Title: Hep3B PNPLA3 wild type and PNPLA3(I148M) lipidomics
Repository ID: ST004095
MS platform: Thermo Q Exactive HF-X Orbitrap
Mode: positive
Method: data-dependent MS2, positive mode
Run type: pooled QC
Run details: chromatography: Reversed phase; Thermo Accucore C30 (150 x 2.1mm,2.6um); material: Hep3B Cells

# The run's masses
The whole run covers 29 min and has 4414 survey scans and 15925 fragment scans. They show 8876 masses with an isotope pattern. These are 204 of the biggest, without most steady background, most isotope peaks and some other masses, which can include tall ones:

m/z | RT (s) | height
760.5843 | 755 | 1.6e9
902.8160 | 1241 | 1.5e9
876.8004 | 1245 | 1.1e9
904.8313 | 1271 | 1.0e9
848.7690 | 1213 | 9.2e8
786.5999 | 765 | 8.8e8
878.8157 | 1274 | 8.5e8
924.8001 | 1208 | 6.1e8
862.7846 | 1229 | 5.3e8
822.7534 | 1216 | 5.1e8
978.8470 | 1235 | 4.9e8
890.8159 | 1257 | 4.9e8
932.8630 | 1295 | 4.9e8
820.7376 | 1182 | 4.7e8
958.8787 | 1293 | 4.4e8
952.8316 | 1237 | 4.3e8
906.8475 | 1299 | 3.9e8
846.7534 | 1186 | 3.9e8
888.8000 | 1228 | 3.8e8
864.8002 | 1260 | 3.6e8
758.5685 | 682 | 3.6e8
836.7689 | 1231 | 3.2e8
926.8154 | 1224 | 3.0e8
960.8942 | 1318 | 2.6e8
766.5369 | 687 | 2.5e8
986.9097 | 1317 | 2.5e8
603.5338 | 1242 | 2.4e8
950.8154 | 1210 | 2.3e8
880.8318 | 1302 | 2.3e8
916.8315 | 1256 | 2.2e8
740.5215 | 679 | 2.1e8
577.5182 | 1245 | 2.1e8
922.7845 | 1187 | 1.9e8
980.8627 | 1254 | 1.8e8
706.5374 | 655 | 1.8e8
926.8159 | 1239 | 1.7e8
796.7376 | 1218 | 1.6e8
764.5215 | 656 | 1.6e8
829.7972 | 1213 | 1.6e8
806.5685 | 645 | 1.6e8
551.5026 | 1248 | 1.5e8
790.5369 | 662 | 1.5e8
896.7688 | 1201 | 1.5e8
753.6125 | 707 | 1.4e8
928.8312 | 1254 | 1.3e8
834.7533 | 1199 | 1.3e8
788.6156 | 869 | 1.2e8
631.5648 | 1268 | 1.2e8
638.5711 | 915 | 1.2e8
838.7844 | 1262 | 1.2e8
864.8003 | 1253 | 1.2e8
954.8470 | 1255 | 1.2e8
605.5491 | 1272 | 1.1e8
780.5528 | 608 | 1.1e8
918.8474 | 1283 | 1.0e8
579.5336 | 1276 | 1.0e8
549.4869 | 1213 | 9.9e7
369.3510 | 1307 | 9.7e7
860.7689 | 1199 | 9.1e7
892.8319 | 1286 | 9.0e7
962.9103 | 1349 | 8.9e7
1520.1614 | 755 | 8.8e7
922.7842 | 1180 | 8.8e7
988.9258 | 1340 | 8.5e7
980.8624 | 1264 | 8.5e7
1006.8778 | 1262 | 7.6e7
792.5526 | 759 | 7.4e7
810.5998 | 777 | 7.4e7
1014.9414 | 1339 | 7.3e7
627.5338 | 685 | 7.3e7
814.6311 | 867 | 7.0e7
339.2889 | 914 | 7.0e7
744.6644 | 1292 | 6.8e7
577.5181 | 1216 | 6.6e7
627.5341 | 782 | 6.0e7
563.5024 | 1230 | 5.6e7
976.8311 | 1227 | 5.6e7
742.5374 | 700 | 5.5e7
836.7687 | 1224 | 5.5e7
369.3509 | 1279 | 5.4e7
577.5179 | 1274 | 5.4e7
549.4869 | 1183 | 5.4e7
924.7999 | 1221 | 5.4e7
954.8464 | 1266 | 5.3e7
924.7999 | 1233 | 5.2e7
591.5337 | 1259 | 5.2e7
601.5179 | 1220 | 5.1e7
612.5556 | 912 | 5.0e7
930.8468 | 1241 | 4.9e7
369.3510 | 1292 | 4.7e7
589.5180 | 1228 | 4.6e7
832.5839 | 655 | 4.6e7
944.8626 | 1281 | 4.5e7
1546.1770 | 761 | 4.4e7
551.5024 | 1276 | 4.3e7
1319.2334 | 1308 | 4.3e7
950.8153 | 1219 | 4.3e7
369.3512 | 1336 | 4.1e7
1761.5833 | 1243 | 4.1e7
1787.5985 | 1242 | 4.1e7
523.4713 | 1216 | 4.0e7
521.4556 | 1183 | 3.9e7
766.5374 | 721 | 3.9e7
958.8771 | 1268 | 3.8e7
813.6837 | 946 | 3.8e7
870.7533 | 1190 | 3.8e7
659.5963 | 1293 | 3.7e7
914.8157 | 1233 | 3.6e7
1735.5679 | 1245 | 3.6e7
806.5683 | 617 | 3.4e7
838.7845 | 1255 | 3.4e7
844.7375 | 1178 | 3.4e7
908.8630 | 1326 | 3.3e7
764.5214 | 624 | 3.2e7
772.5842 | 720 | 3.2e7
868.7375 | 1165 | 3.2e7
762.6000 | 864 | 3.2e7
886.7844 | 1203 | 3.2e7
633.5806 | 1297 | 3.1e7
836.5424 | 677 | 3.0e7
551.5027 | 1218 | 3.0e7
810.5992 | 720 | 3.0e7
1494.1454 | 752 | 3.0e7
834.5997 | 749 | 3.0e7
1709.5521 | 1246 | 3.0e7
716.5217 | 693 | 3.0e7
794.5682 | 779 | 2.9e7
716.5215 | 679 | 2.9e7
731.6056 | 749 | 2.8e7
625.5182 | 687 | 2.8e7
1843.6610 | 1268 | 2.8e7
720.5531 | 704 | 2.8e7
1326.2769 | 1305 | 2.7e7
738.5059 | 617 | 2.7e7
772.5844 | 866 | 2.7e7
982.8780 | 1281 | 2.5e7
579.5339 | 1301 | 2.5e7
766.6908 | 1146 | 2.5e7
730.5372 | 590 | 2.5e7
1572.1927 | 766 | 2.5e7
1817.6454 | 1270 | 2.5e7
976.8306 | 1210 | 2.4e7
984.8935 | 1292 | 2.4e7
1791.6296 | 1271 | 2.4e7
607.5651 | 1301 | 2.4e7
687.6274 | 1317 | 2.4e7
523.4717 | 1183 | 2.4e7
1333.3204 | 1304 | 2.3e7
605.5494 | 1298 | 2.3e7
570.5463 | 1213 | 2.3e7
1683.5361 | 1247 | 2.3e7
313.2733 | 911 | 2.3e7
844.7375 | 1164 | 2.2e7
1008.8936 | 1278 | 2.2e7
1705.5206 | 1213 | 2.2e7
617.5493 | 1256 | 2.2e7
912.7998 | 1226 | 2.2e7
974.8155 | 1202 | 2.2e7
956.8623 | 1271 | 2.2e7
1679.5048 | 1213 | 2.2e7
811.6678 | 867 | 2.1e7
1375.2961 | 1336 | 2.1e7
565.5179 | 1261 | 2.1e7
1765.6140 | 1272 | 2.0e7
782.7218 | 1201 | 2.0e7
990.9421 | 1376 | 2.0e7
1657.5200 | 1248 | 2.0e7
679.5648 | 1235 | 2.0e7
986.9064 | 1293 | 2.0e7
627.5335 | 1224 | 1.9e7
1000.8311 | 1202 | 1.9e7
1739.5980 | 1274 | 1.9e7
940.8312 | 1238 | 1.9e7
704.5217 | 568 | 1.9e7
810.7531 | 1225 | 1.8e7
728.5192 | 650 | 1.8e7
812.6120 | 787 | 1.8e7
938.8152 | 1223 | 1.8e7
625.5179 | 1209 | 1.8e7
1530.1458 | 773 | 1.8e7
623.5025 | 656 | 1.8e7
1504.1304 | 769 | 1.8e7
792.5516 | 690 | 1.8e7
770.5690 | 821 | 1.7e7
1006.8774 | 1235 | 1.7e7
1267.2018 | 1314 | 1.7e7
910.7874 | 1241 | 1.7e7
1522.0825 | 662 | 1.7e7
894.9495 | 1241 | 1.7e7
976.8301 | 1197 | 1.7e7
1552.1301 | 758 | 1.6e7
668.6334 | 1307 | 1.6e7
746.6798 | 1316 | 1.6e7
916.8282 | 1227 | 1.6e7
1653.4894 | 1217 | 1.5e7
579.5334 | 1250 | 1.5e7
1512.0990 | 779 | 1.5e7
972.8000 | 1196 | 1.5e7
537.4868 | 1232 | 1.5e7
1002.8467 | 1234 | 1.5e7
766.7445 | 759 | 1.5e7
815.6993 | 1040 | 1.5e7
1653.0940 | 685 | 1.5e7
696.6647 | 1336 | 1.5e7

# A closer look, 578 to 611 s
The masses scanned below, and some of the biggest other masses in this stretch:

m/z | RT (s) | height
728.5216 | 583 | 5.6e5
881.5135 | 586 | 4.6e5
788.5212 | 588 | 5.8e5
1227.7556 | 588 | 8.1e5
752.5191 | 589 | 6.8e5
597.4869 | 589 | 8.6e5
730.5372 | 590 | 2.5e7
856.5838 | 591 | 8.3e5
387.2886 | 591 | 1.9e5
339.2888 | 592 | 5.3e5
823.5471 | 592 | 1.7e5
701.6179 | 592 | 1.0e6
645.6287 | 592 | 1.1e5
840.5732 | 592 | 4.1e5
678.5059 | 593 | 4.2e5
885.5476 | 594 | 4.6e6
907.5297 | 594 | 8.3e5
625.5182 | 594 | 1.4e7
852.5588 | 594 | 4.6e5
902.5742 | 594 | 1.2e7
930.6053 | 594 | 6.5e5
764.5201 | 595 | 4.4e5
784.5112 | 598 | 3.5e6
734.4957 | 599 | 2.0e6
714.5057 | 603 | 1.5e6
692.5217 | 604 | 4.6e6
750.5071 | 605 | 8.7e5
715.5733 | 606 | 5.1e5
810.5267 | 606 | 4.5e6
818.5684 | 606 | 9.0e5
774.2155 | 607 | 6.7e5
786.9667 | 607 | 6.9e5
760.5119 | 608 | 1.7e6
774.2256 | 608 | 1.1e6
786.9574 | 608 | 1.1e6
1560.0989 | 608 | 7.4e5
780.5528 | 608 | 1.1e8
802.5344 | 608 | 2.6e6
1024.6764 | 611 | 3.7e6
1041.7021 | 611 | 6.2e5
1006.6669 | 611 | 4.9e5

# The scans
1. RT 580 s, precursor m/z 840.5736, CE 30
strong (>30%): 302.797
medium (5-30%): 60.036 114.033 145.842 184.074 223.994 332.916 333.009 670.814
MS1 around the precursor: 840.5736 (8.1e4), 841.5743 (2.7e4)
Best ion formula, uncertain: C46H83NO10P+. This scan alone may not settle the call. Much of the strong signal is not assigned to this ion.

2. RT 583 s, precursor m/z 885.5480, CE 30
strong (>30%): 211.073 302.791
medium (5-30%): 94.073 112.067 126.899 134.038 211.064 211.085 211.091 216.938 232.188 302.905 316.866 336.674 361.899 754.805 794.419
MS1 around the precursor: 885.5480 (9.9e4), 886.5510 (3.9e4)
Composition C47H82O13P+; not identified further. This scan alone may not settle the call. Much of the strong signal is not assigned to this ion.

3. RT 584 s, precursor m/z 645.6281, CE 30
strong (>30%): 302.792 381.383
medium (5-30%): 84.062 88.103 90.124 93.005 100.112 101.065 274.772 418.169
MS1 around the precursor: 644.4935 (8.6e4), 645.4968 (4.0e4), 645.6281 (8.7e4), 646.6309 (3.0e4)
Best ion formula, uncertain: C42H81N2O2+.

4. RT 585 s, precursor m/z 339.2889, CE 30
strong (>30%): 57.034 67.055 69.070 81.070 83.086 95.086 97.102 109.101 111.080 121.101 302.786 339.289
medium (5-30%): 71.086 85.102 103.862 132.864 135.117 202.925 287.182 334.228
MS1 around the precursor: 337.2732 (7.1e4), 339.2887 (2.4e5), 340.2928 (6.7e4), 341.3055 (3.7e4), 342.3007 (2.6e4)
Composition C21H39O3+; not identified further. May be an in-source fragment. (p = 1.00).
Peak formulas, by exact mass:
- 339.289 C21H39O3+ (precursor)
- 135.117 C10H15+
- 121.101 C9H13+
- 111.080 C7H11O+
- 109.101 C8H13+
- 97.102 C7H13+
- 95.086 C7H11+
- 85.102 C6H13+
- 83.086 C6H11+
- 81.070 C6H9+
- 71.086 C5H11+
- 69.070 C5H9+
- 67.055 C5H7+
- 57.034 C3H5O+

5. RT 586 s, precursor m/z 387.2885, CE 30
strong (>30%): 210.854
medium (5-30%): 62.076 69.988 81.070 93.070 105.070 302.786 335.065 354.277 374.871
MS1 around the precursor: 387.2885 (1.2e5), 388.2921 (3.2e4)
Formula: undetermined. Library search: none.

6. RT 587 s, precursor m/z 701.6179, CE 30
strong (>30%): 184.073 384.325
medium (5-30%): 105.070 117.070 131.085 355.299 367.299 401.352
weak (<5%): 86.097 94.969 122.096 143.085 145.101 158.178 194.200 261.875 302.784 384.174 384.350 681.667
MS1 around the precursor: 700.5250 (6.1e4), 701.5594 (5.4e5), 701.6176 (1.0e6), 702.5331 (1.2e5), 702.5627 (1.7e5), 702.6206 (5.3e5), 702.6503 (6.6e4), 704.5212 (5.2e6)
Formula: undetermined. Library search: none.

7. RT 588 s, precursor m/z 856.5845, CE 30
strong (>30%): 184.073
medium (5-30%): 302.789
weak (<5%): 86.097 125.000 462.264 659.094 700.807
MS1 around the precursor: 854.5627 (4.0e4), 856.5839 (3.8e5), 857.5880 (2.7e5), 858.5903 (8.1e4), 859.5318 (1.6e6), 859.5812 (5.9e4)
Lipid: PC 42:9 (C50H82NO8P, [M+H]+).
Peak formulas, by exact mass:
- 184.073 C5H15NO4P+

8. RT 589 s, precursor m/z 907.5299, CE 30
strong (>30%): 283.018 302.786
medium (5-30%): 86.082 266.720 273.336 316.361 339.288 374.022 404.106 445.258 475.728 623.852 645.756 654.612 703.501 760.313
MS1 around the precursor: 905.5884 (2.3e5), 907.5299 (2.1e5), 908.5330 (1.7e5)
Elutes with scan 2, and the two masses fit one molecule, C47H81O13P, as [M+H]+ there and [M+Na]+ here. The ion is then C47H81NaO13P+.

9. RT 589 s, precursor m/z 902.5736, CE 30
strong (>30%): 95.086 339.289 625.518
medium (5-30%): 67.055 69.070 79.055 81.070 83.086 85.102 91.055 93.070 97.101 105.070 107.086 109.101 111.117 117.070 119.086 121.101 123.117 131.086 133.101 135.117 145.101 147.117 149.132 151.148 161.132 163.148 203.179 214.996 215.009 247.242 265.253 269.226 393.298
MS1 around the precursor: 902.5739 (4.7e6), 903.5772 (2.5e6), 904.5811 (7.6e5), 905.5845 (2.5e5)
Elutes with scan 2, and together they fit one molecule, C47H81O13P, as [M+H]+ there and [M+NH4]+ here. Level 3: PI 38:5 | C47H81O13P | [M+NH4]+.
Peak formulas, by exact mass:
- 625.518 C34H74O7P+
- 265.253 C18H33O+
- 247.242 C18H31+
- 214.996 C4H8O8P+
- 203.179 C15H23+
- 163.148 C12H19+
- 161.132 C12H17+
- 151.148 C11H19+
- 149.132 C11H17+
- 147.117 C11H15+
- 145.101 C11H13+
- 135.117 C10H15+
- 133.101 C10H13+
- 131.086 C10H11+
- 123.117 C9H15+
- 121.101 C9H13+
- 119.086 C9H11+
- 117.070 C9H9+
- 111.117 C8H15+
- 109.101 C8H13+
- 107.086 C8H11+
- 105.070 C8H9+
- 97.101 C7H13+
- 95.086 C7H11+
- 93.070 C7H9+
- 91.055 C7H7+
- 85.102 C6H13+
- 83.086 C6H11+
- 81.070 C6H9+
- 79.055 C6H7+
- 69.070 C5H9+
- 67.055 C5H7+

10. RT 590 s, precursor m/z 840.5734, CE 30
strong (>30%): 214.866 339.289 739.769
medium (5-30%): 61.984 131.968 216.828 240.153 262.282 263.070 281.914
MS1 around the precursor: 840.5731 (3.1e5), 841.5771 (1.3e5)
Best ion formula, uncertain: C46H83NO10P+. Much of the strong signal is not assigned to this ion.

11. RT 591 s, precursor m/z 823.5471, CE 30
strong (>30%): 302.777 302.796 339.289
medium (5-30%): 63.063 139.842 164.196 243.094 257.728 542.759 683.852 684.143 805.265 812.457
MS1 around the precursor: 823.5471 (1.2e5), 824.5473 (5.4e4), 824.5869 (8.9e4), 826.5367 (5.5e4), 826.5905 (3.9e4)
Best ion formula, uncertain: C46H80O10P+. Another ion of the same compound would help confirm this. Much of the strong signal is not assigned to this ion.

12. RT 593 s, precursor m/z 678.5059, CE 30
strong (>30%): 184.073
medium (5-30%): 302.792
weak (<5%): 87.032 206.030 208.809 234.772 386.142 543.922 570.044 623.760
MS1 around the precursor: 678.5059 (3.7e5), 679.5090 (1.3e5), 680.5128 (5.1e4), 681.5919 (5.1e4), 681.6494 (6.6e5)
Lipid: PC 28:0 (C36H72NO8P, [M+H]+).
Peak formulas, by exact mass:
- 184.073 C5H15NO4P+

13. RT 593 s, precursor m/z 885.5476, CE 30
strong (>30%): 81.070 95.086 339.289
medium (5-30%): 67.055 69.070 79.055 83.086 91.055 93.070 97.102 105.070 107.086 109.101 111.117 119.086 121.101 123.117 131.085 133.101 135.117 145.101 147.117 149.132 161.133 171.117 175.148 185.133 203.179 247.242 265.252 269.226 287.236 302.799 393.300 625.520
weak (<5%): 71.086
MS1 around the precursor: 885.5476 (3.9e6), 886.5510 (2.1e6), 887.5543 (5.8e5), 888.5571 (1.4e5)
Appears at about the same time as scan 9, and the two masses fit one molecule, C47H81O13P, as [M+NH4]+ there and [M+H]+ here. So this ion is probably C47H82O13P+.
Peak formulas, by exact mass:
- 625.520 C41H69O4+
- 393.300 C24H41O4+
- 269.226 C20H29+
- 247.242 C18H31+
- 203.179 C15H23+
- 185.133 C14H17+
- 175.148 C13H19+
- 171.117 C13H15+
- 161.133 C12H17+
- 149.132 C11H17+
- 147.117 C11H15+
- 145.101 C11H13+
- 135.117 C10H15+
- 133.101 C10H13+
- 131.085 C10H11+
- 123.117 C9H15+
- 121.101 C9H13+
- 119.086 C9H11+
- 111.117 C8H15+
- 109.101 C8H13+
- 107.086 C8H11+
- 105.070 C8H9+
- 97.102 C7H13+
- 95.086 C7H11+
- 93.070 C7H9+
- 91.055 C7H7+
- 83.086 C6H11+
- 81.070 C6H9+
- 79.055 C6H7+
- 71.086 C5H11+
- 69.070 C5H9+
- 67.055 C5H7+

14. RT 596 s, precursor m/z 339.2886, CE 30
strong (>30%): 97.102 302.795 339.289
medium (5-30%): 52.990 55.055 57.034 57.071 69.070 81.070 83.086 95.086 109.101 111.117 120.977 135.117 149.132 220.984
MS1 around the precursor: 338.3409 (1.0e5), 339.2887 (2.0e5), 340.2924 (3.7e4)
Composition C21H39O3+; not identified further. (p = 1.00).
Peak formulas, by exact mass:
- 339.289 C21H39O3+ (precursor)
- 149.132 C11H17+
- 135.117 C10H15+
- 111.117 C8H15+
- 109.101 C8H13+
- 97.102 C7H13+
- 95.086 C7H11+
- 83.086 C6H11+
- 81.070 C6H9+
- 69.070 C5H9+
- 57.071 C4H9+
- 57.034 C3H5O+
- 55.055 C4H7+

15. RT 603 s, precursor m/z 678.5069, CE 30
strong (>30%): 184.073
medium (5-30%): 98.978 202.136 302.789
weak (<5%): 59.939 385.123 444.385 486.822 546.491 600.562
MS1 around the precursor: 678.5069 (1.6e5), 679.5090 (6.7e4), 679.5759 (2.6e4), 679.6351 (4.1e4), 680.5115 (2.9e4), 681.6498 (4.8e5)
Fragments are those of a phosphatidylcholine. Mass fits PC 28:0, C36H72NO8P, as [M+H]+.
Peak formulas, by exact mass:
- 184.073 C5H15NO4P+

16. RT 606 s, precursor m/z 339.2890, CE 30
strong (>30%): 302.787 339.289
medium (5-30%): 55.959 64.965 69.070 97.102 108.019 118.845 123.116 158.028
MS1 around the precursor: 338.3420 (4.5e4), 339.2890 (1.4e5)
Composition C21H39O3+; not identified further. This scan alone may not settle the call. Much of the strong signal is not assigned to this ion.

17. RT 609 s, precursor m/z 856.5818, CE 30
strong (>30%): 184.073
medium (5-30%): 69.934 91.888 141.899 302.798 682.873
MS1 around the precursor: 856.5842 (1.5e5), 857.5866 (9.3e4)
Lipid: PC 42:9 (C50H82NO8P, [M+H]+).
Peak formulas, by exact mass:
- 184.073 C5H15NO4P+

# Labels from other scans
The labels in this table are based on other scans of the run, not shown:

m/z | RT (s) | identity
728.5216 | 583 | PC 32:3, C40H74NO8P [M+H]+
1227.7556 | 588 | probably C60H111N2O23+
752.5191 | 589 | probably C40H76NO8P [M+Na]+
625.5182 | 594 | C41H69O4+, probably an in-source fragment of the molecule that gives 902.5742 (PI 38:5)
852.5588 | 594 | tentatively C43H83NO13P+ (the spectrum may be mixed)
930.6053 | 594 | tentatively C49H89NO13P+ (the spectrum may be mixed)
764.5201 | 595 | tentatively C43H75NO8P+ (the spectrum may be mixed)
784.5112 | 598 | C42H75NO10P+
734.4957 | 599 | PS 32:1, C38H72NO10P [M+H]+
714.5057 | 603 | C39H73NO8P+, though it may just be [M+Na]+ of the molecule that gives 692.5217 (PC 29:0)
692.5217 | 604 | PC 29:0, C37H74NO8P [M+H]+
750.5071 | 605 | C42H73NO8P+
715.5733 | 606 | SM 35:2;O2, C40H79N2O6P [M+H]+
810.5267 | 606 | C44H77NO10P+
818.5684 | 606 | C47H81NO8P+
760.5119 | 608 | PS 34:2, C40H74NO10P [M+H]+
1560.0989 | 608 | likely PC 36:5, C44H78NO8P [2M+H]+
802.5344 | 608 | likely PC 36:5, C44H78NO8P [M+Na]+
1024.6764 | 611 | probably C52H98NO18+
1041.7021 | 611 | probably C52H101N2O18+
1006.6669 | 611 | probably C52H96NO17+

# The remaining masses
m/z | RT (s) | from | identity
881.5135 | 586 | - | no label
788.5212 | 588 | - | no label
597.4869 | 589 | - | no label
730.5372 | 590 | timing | probably [M+H]+ of the molecule that gives 752.5191 (C40H76NO8P)
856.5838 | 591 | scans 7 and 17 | PC 42:9, C50H82NO8P [M+H]+
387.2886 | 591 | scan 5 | no label
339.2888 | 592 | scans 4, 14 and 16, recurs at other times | C21H39O3+ (perhaps background, or a peak's tail)
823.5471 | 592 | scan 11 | tentatively C46H80O10P+ (the spectrum may be mixed)
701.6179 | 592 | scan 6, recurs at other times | no label (perhaps background, or a peak's tail)
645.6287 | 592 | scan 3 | tentatively C42H81N2O2+
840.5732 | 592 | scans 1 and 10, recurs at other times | tentatively C46H83NO10P+ (the spectrum may be mixed) (perhaps background, or a peak's tail)
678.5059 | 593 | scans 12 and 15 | PC 28:0, C36H72NO8P [M+H]+
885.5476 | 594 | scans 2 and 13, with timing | probably [M+H]+ of the molecule that gives 902.5742 (PI 38:5)
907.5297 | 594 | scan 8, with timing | probably [M+Na]+ of the molecule that gives 902.5742 (PI 38:5)
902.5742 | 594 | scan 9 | PI 38:5, C47H81O13P [M+NH4]+
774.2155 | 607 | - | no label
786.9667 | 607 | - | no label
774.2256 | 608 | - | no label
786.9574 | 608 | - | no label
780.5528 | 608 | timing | probably [M+H]+ of the molecule that gives 802.5344 (likely PC 36:5)

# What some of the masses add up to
- At 589 s, 2 masses probably come from one molecule, C40H76NO8P: 752.5191 [M+Na]+ and 730.5372 [M+H]+.
- At 594 s, 4 masses probably come from one molecule, PI 38:5 (C47H81O13P): 902.5742 [M+NH4]+, 885.5476 [M+H]+, 907.5297 [M+Na]+ and 625.5182 fragment.
- At 608 s, 2 masses probably come from one molecule, likely PC 36:5 (C44H78NO8P): 802.5344 [M+Na]+ and 780.5528 [M+H]+.